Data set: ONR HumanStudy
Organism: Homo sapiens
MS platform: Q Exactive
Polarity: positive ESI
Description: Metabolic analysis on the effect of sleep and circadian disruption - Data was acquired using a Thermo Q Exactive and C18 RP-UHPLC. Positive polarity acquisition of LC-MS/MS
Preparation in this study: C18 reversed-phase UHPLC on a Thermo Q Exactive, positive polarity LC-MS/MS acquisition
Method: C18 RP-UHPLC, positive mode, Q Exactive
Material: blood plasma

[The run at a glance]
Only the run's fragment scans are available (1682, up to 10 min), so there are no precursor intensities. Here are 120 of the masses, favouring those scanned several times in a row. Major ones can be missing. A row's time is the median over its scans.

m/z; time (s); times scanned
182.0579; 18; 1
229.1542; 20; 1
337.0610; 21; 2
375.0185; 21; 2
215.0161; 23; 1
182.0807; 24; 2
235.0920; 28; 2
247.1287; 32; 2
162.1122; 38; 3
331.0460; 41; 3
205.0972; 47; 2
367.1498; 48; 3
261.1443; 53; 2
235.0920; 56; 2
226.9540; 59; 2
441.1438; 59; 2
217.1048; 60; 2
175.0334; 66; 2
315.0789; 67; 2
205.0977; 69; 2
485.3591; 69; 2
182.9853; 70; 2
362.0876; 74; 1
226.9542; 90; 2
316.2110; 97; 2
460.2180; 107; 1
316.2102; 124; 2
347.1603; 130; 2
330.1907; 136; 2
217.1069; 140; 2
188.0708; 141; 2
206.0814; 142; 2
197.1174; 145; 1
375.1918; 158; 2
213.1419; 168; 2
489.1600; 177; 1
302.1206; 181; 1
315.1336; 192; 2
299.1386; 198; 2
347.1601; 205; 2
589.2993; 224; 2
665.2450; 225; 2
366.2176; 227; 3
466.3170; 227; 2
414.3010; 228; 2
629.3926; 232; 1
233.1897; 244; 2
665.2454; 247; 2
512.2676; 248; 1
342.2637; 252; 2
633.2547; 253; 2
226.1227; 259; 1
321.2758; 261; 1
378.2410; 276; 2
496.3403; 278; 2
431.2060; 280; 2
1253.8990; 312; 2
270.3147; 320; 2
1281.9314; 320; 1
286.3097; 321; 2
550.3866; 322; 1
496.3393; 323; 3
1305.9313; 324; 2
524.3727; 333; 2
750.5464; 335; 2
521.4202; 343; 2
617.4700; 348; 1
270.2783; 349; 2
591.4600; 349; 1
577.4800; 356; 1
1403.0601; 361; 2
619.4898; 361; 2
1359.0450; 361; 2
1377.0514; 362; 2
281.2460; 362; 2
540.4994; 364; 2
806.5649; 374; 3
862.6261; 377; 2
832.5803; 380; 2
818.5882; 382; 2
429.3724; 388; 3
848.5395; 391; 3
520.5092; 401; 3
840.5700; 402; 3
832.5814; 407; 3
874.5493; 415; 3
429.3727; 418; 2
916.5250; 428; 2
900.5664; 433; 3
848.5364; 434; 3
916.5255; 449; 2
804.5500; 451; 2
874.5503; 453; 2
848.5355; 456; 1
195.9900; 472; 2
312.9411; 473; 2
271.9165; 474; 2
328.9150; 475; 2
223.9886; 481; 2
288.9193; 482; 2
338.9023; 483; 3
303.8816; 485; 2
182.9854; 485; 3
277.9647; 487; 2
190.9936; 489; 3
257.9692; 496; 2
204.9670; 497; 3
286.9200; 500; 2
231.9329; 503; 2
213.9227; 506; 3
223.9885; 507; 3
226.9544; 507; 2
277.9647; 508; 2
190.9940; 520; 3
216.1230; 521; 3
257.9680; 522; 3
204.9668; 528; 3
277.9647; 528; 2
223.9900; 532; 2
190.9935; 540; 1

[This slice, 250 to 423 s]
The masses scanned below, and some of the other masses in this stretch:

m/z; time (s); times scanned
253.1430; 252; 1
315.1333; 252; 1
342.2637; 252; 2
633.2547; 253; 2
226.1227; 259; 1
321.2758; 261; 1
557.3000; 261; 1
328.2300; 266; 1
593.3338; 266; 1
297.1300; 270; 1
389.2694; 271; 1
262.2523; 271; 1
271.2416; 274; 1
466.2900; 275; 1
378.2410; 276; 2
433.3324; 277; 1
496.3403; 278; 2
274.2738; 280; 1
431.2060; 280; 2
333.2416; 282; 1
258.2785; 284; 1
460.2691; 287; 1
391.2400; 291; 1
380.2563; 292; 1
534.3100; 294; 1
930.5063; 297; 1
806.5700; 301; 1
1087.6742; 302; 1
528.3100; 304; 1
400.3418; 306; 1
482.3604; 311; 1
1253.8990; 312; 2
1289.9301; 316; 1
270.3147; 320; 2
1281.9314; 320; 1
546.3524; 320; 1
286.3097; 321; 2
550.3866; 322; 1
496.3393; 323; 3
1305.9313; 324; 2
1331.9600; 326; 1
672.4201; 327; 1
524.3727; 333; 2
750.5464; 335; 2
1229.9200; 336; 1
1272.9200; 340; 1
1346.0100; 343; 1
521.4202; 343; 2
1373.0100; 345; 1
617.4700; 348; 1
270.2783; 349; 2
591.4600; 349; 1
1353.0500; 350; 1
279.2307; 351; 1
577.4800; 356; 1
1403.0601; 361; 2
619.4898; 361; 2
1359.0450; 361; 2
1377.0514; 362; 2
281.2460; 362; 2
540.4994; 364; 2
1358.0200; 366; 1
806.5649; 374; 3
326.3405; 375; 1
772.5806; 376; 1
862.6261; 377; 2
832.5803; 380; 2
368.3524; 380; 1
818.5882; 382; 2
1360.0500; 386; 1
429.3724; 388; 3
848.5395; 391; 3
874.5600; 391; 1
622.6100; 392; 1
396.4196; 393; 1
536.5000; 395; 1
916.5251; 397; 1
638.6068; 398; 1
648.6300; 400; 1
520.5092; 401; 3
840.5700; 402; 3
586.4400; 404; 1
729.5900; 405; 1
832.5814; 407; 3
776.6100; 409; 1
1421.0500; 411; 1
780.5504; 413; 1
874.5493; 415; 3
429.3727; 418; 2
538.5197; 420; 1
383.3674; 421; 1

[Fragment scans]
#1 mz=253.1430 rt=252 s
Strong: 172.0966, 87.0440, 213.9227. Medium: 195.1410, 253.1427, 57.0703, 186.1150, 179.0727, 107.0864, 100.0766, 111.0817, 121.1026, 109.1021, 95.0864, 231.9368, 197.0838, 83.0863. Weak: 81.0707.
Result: Ion formula C14H21O4+; adduct and structure open. A better scan would help confirm this. Some main peaks are unassigned, so the spectrum may be mixed.

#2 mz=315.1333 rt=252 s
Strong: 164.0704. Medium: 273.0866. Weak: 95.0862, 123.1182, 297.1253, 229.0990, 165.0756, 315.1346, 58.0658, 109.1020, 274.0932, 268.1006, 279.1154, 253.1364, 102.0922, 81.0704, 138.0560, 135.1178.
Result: C17H19N2O4+; most likely C17H18N2O4 as [M+H]+. No structure assigned. A better scan would help confirm this.
Peak formulas, by exact mass:
- 58.0658 C3H8N+
- 95.0862 C7H11+
- 102.0922 C5H12NO+
- 109.1020 C8H13+
- 164.0704 C9H10NO2+ loss of C8H9NO2
- 273.0866 C14H13N2O4+ loss of C3H6
- 315.1346 C17H19N2O4+ (precursor)

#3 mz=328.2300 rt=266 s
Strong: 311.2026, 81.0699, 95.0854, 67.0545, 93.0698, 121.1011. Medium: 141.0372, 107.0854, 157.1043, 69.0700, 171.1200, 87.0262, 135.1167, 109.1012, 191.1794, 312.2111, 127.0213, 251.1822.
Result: Ion formula probably C18H34NO2S+.
Peak formulas, by exact mass:
- 67.0545 C5H7+
- 69.0700 C5H9+
- 81.0699 C6H9+
- 87.0262 C4H7S+
- 93.0698 C7H9+
- 95.0854 C7H11+
- 107.0854 C8H11+
- 109.1012 C8H13+
- 121.1011 C9H13+
- 127.0213 C6H7OS+
- 135.1167 C10H15+ loss of C8H19NO2S
- 141.0372 C7H9OS+ loss of C11H25NO
- 157.1043 C9H17S+ loss of C9H17NO2
- 171.1200 C10H19S+ loss of C8H15NO2
- 191.1794 C14H23+ loss of C4H11NO2S
- 251.1822 C16H27S+ loss of C2H7NO2
- 311.2026 C18H31O2S+ loss of NH3

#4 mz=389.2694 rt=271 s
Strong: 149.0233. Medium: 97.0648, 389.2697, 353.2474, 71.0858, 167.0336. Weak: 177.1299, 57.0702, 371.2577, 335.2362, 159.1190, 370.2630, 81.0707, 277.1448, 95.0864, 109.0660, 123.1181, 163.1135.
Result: Ion formula C24H37O4+; adduct and structure open.
Peak formulas, by exact mass:
- 57.0702 C4H9+
- 71.0858 C5H11+
- 81.0707 C6H9+
- 95.0864 C7H11+
- 97.0648 C6H9O+
- 149.0233 C8H5O3+
- 167.0336 C8H7O4+
- 277.1448 C16H21O4+ loss of C8H16
- 335.2362 C24H31O+ loss of 3 H2O
- 353.2474 C24H33O2+ loss of 2 H2O
- 371.2577 C24H35O3+ loss of H2O
- 389.2697 C24H37O4+ (precursor)

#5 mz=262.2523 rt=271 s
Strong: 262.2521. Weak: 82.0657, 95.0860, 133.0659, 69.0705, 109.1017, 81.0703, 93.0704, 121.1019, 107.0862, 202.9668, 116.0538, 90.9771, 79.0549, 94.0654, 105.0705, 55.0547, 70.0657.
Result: Ion formula C18H32N+; adduct and structure open.
Peak formulas, by exact mass:
- 55.0547 C4H7+
- 69.0705 C5H9+ loss of C13H23N
- 70.0657 C4H8N+ loss of C14H24
- 79.0549 C6H7+ loss of C12H25N
- 81.0703 C6H9+ loss of C12H23N
- 82.0657 C5H8N+ loss of C13H24
- 93.0704 C7H9+ loss of C11H23N
- 94.0654 C6H8N+ loss of C12H24
- 95.0860 C7H11+ loss of C11H21N
- 105.0705 C8H9+ loss of C10H23N
- 107.0862 C8H11+ loss of C10H21N
- 109.1017 C8H13+ loss of C10H19N
- 121.1019 C9H13+ loss of C9H19N
- 262.2521 C18H32N+ (precursor)

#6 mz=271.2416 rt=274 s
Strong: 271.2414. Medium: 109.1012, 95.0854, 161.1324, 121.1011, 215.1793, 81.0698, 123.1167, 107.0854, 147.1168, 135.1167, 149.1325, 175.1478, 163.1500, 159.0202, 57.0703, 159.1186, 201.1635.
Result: Ion formula C20H31+; adduct and structure open.
Peak formulas, by exact mass:
- 57.0703 C4H9+
- 81.0698 C6H9+ loss of C14H22
- 95.0854 C7H11+ loss of C13H20
- 107.0854 C8H11+ loss of C12H20
- 109.1012 C8H13+ loss of C12H18
- 121.1011 C9H13+ loss of C11H18
- 123.1167 C9H15+ loss of C11H16
- 135.1167 C10H15+ loss of C10H16
- 147.1168 C11H15+ loss of C9H16
- 149.1325 C11H17+ loss of C9H14
- 161.1324 C12H17+ loss of C8H14
- 175.1478 C13H19+ loss of C7H12
- 201.1635 C15H21+ loss of C5H10
- 215.1793 C16H23+ loss of C4H8
- 271.2414 C20H31+ (precursor)

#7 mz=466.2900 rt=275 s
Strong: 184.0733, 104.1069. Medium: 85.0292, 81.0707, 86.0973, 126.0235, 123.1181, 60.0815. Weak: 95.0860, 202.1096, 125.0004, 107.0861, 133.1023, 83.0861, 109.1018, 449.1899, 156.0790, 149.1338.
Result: [M+H]+ of LPC 14:1, C22H44NO7P (rule-based lipid annotation).
Peak formulas, by exact mass:
- 60.0815 C3H10N+
- 81.0707 C6H9+
- 83.0861 C6H11+
- 85.0292 C4H5O2+
- 86.0973 C5H12N+
- 95.0860 C7H11+
- 104.1069 C5H14NO+
- 107.0861 C8H11+
- 109.1018 C8H13+
- 125.0004 C2H6O4P+
- 156.0790 C4H15NO3P+
- 184.0733 C5H15NO4P+

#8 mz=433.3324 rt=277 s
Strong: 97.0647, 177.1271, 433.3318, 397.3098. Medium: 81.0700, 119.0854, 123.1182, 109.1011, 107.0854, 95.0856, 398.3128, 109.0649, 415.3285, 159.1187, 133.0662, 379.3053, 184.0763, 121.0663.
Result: Ion formula C27H45O4+; adduct and structure open.
Peak formulas, by exact mass:
- 81.0700 C6H9+
- 95.0856 C7H11+
- 97.0647 C6H9O+
- 107.0854 C8H11+
- 109.0649 C7H9O+
- 109.1011 C8H13+
- 119.0854 C9H11+
- 177.1271 C12H17O+
- 397.3098 C27H41O2+ loss of 2 H2O
- 433.3318 C27H45O4+ (precursor)

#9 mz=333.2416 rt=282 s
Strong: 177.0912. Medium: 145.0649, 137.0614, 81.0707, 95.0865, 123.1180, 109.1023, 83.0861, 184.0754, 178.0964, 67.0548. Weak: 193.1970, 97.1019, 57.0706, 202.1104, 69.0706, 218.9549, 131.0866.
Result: Ion formula C21H33O3+; adduct and structure open.
Peak formulas, by exact mass:
- 57.0706 C4H9+
- 67.0548 C5H7+
- 69.0706 C5H9+
- 81.0707 C6H9+
- 83.0861 C6H11+
- 97.1019 C7H13+
- 145.0649 C10H9O+ loss of C11H24O2
- 177.0912 C11H13O2+ loss of C10H20O
Possible structures for C21H34O4 [M+H-H2O]+ (probability):
- 10-Gingerol, CCCCCCCCCC(O)CC(=O)CCc1ccc(O)c(OC)c1 28%
- not listed 72%

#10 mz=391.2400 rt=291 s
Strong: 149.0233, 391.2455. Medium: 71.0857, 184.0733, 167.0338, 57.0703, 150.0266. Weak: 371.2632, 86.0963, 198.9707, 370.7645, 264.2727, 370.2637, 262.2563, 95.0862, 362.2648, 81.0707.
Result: By mass alone: 71.0857 C5H11+, 57.0703 C4H9+.

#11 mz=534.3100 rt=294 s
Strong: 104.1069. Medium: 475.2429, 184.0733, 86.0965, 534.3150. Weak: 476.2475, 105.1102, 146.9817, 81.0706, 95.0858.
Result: By mass alone: 104.1069 C5H14NO+, 86.0965 C5H12N+. Possible markers: 104.1069 (choline).

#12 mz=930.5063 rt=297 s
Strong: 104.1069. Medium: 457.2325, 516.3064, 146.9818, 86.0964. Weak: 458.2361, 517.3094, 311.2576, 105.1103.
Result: By mass alone: 104.1069 C5H14NO+, 86.0964 C5H12N+. Possible markers: 104.1069 (choline).

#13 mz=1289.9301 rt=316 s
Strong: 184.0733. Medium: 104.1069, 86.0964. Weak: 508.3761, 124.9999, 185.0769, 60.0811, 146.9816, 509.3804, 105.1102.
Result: By mass alone: 104.1069 C5H14NO+, 86.0964 C5H12N+. Possible markers: 104.1069 (choline).

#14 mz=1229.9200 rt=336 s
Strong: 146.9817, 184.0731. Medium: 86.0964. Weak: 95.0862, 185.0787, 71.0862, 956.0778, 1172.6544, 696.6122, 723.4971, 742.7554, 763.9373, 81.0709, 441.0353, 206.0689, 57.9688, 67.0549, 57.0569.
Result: By mass alone: 95.0862 C7H11+, 86.0964 C5H12N+, 71.0862 C5H11+.

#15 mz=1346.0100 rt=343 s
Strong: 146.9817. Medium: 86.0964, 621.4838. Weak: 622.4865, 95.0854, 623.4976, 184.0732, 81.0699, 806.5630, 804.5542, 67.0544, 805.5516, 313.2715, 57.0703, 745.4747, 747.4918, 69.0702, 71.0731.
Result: By mass alone: 95.0854 C7H11+, 86.0964 C5H12N+, 81.0699 C6H9+.

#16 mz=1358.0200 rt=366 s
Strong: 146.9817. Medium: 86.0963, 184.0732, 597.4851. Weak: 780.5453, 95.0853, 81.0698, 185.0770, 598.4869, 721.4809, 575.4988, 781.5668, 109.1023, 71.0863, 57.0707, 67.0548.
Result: By mass alone: 95.0853 C7H11+, 86.0963 C5H12N+, 81.0698 C6H9+.

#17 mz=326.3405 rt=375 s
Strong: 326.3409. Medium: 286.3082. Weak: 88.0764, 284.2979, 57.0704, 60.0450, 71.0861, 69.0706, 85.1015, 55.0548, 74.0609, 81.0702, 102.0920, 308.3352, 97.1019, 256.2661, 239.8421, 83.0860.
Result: Ion formula probably C21H44NO+.
Peak formulas, by exact mass:
- 55.0548 C4H7+
- 57.0704 C4H9+
- 60.0450 C2H6NO+
- 69.0706 C5H9+
- 71.0861 C5H11+
- 74.0609 C3H8NO+
- 81.0702 C6H9+
- 83.0860 C6H11+
- 85.1015 C6H13+
- 88.0764 C4H10NO+
- 97.1019 C7H13+
- 102.0920 C5H12NO+
- 326.3409 C21H44NO+ (precursor)
Possible structures for C21H43NO [M+H]+ (probability):
- N-propyloctadecanamide, CCCCCCCCCCCCCCCCCC(=O)NCCC 19%
- not listed 81%

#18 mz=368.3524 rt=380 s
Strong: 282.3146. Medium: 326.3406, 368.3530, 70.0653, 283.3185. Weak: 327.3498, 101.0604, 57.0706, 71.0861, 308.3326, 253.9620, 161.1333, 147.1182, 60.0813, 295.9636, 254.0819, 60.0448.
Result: Ion formula C23H46NO2+; adduct and structure open.
Peak formulas, by exact mass:
- 57.0706 C4H9+
- 70.0653 C4H8N+
- 71.0861 C5H11+
- 101.0604 C5H9O2+
- 161.1333 C12H17+
- 282.3146 C19H40N+ loss of C4H6O2
- 308.3326 C21H42N+ loss of C2H4O2
- 326.3406 C21H44NO+ loss of C2H2O
- 368.3530 C23H46NO2+ (precursor)

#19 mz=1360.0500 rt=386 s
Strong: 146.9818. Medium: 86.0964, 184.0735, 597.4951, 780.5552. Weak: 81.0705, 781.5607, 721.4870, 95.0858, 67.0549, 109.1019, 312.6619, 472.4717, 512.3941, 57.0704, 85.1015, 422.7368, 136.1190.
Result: By mass alone: 86.0964 C5H12N+, 81.0705 C6H9+.

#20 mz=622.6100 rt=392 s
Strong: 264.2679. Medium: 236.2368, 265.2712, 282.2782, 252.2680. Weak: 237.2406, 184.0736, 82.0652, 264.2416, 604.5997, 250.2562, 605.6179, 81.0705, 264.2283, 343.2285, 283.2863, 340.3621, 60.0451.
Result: Fragments are those of a ceramide. Mass fits Cer 18:1;O2/22:0, C40H79NO3, as [M+H]+.
Peak formulas, by exact mass:
- 82.0652 C5H8N+
- 236.2368 C16H30N+
- 252.2680 C17H34N+
- 264.2679 C18H34N+
- 282.2782 C18H36NO+
- 604.5997 C40H78NO2+ loss of H2O

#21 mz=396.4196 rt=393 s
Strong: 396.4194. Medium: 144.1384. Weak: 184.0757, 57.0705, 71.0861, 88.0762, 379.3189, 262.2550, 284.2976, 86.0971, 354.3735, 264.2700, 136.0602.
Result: C26H54NO+ fits the precursor's mass; [M+H]+ of C26H53NO. Structure not assigned.
Peak formulas, by exact mass:
- 57.0705 C4H9+
- 71.0861 C5H11+
- 86.0971 C5H12N+
- 88.0762 C4H10NO+
- 144.1384 C8H18NO+
- 354.3735 C23H48NO+ loss of C3H6
- 396.4194 C26H54NO+ (precursor)

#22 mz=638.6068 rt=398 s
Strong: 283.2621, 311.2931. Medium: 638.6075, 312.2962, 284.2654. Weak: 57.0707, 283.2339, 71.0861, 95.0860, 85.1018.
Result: Ion formula C40H80NO4+; adduct and structure open.
Peak formulas, by exact mass:
- 57.0707 C4H9+
- 283.2621 C18H35O2+
- 311.2931 C20H39O2+
- 638.6075 C40H80NO4+ (precursor)

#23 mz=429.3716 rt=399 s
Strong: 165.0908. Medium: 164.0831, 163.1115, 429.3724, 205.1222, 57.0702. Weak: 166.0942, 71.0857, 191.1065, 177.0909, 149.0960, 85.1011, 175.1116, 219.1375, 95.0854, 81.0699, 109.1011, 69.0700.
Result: Ion formula C29H49O2+; adduct and structure open. Likely class: Prenol lipids.
Peak formulas, by exact mass:
- 57.0702 C4H9+
- 71.0857 C5H11+
- 85.1011 C6H13+
- 149.0960 C10H13O+
- 163.1115 C11H15O+
- 164.0831 C10H12O2+•
- 165.0908 C10H13O2+
- 175.1116 C12H15O+
- 177.0909 C11H13O2+
- 191.1065 C12H15O2+
- 205.1222 C13H17O2+
- 219.1375 C14H19O2+
- 429.3724 C29H49O2+ (precursor)
Possible structures for C29H48O2 [M+H]+ (probability):
- Cc1c(C)c2c(c(C)c1O)CCC(C)(C=CCC(C)CCCC(C)CCCC(C)C)O2 26%
- not listed 74%

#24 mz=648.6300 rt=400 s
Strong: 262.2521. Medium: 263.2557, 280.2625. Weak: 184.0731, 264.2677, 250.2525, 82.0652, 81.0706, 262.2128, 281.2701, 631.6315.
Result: C42H82NO3+; most likely C42H81NO3 as [M+H]+. No structure assigned.
Peak formulas, by exact mass:
- 82.0652 C5H8N+
- 250.2525 C17H32N+
- 262.2521 C18H32N+
- 264.2677 C18H34N+
- 280.2625 C18H34NO+

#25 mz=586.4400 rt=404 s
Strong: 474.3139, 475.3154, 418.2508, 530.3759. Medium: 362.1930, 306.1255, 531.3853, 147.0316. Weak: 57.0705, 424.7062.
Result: C36H61NO3P+; most likely C36H60NO3P as [M+H]+. No structure assigned. Likely class: Benzene and substituted derivatives.
Peak formulas, by exact mass:
- 57.0705 C4H9+
- 306.1255 C16H21NO3P+
- 418.2508 C24H37NO3P+ loss of C12H24
- 474.3139 C28H45NO3P+ loss of C8H16
- 530.3759 C32H53NO3P+ loss of C4H8
- 531.3853 C32H54NO3P+•
Possible structures for C36H60NO3P [M+H]+ (probability):
- CCCCN(CCCC)P(=O)(Oc1ccc(C(C)(C)C)cc1C(C)(C)C)Oc1ccc(C(C)(C)C)cc1C(C)(C)C (in silico) 11%
- CC(C)(C)c1cc(C(C)(C)C)c(OP(N)(=O)Oc2c(C(C)(C)C)cc(C(C)(C)C)cc2C(C)(C)C)c(C(C)(C)C)c1 (in silico) 3%
- not listed 86%

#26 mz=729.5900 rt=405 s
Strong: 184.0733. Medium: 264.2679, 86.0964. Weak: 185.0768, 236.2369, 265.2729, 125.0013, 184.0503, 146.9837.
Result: Lipid SM 36:2;O2 (C41H81N2O6P, [M+H]+); chains and positions are not fixed.
Peak formulas, by exact mass:
- 86.0964 C5H12N+
- 184.0733 C5H15NO4P+
- 236.2369 C16H30N+
- 264.2679 C18H34N+

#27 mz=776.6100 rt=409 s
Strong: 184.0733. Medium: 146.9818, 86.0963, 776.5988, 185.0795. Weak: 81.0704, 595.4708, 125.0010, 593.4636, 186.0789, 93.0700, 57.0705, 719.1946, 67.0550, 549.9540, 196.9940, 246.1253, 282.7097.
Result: Lipid PC 35:0 (C43H86NO8P, [M+H]+); chains and positions are not fixed.
Peak formulas, by exact mass:
- 86.0963 C5H12N+
- 184.0733 C5H15NO4P+

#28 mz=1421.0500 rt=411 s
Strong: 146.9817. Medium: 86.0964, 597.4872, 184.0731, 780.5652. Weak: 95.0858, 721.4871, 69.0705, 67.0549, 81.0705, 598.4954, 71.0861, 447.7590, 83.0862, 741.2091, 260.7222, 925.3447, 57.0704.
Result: By mass alone: 95.0858 C7H11+, 86.0964 C5H12N+.

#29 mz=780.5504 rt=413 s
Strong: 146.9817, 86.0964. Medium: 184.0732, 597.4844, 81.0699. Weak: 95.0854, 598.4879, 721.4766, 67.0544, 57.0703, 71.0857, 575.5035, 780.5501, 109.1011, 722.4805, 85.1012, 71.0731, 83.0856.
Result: Ion formula C42H80NNaO8P+; adduct and structure open. Likely class: Glycerophospholipids.
Peak formulas, by exact mass:
- 57.0703 C4H9+
- 67.0544 C5H7+
- 71.0857 C5H11+
- 81.0699 C6H9+
- 86.0964 C5H12N+
- 95.0854 C7H11+
- 109.1011 C8H13+
- 146.9817 C2H5NaO4P+
- 721.4766 C39H71NaO8P+ loss of C3H9N
- 780.5501 C42H80NNaO8P+ (precursor)

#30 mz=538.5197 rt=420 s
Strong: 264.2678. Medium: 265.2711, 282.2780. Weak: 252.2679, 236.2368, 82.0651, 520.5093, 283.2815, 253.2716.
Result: Fragments are those of a ceramide. Mass fits Cer 18:1;O2/16:0, C34H67NO3, as [M+H]+.
Peak formulas, by exact mass:
- 236.2368 C16H30N+
- 252.2679 C17H34N+
- 264.2678 C18H34N+
- 282.2780 C18H36NO+

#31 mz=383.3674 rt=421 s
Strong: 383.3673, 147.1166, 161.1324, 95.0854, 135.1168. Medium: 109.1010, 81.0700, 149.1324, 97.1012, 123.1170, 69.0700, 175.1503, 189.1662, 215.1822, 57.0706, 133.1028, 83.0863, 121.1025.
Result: Ion formula C28H47+; adduct and structure open.
Peak formulas, by exact mass:
- 57.0706 C4H9+
- 69.0700 C5H9+
- 81.0700 C6H9+
- 83.0863 C6H11+
- 95.0854 C7H11+
- 97.1012 C7H13+
- 109.1010 C8H13+
- 123.1170 C9H15+
- 135.1168 C10H15+
- 147.1166 C11H15+
- 149.1324 C11H17+
- 161.1324 C12H17+
- 383.3673 C28H47+ (precursor)
Possible structures (probability):
- Campesterol, CC(C)C(C)CCC(C)C1CCC2C3CC=C4CC(O)CCC4(C)C3CCC12C as [M+H-H2O]+ 26%
- 6alpha-hydroxycampestanol, CC(C)C(C)CCC(C)C1CCC2C3CC(O)C4CC(O)CCC4(C)C3CCC12C as [M+H-2H2O]+ 4%
- not listed 70%

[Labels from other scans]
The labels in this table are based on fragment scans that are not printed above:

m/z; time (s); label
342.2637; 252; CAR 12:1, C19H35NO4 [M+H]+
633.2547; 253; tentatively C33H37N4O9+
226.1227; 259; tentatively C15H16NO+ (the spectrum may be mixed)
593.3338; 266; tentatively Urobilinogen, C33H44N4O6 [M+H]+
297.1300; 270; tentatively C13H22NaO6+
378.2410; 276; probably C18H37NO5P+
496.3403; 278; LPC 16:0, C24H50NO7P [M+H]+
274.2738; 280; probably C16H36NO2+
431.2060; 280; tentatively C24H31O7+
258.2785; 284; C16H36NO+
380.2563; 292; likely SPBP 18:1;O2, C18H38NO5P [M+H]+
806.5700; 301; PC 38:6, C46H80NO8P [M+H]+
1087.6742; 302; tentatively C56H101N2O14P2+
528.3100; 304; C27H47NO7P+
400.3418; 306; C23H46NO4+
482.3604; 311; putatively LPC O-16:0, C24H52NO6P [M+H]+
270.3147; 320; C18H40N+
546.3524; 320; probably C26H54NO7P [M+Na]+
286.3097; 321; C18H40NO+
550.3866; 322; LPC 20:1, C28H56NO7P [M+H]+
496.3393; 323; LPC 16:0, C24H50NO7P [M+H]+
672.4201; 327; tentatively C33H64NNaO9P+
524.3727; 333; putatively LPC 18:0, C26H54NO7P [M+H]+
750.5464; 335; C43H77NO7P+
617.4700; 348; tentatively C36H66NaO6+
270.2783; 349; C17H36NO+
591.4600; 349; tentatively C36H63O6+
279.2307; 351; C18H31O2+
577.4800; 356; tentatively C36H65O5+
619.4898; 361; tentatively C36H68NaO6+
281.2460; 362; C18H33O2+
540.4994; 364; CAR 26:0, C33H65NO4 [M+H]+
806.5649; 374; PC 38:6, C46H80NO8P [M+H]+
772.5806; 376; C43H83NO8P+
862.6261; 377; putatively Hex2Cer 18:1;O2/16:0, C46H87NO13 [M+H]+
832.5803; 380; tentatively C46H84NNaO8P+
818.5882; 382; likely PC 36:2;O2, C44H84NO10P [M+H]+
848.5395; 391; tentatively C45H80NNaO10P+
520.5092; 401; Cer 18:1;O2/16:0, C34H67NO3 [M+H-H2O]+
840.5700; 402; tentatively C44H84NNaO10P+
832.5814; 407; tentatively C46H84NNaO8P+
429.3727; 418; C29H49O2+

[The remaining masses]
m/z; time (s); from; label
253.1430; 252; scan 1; probably C14H21O4+ (the spectrum may be mixed)
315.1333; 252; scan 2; probably C17H18N2O4 [M+H]+
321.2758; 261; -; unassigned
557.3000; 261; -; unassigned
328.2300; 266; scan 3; tentatively C18H34NO2S+
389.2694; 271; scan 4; C24H37O4+
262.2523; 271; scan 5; C18H32N+
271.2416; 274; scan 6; C20H31+
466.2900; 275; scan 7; LPC 14:1, C22H44NO7P [M+H]+
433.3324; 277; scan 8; C27H45O4+
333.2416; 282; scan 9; C21H33O3+
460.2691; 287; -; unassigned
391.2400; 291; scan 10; unassigned
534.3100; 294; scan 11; unassigned
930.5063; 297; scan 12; unassigned
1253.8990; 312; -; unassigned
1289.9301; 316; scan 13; unassigned
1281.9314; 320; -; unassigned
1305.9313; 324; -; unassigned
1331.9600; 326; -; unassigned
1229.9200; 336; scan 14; unassigned
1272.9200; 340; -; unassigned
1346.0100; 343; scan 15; unassigned
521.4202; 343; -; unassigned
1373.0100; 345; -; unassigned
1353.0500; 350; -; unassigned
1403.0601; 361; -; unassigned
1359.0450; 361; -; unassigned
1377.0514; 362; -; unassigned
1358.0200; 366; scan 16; unassigned
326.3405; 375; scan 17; tentatively C21H44NO+
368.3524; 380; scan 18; C23H46NO2+
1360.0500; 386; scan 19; unassigned
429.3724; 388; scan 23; C29H49O2+
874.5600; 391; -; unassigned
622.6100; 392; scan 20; Cer 18:1;O2/22:0, C40H79NO3 [M+H]+
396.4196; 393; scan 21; probably C26H53NO [M+H]+
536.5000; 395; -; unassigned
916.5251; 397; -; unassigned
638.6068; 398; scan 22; C40H80NO4+
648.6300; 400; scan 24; probably C42H81NO3 [M+H]+
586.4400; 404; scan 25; probably C36H60NO3P [M+H]+
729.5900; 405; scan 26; SM 36:2;O2, C41H81N2O6P [M+H]+
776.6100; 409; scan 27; PC 35:0, C43H86NO8P [M+H]+
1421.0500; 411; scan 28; unassigned
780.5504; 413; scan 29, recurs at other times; C42H80NNaO8P+ (perhaps background, or a peak's tail)
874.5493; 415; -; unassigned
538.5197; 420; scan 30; Cer 18:1;O2/16:0, C34H67NO3 [M+H]+
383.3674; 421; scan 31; C28H47+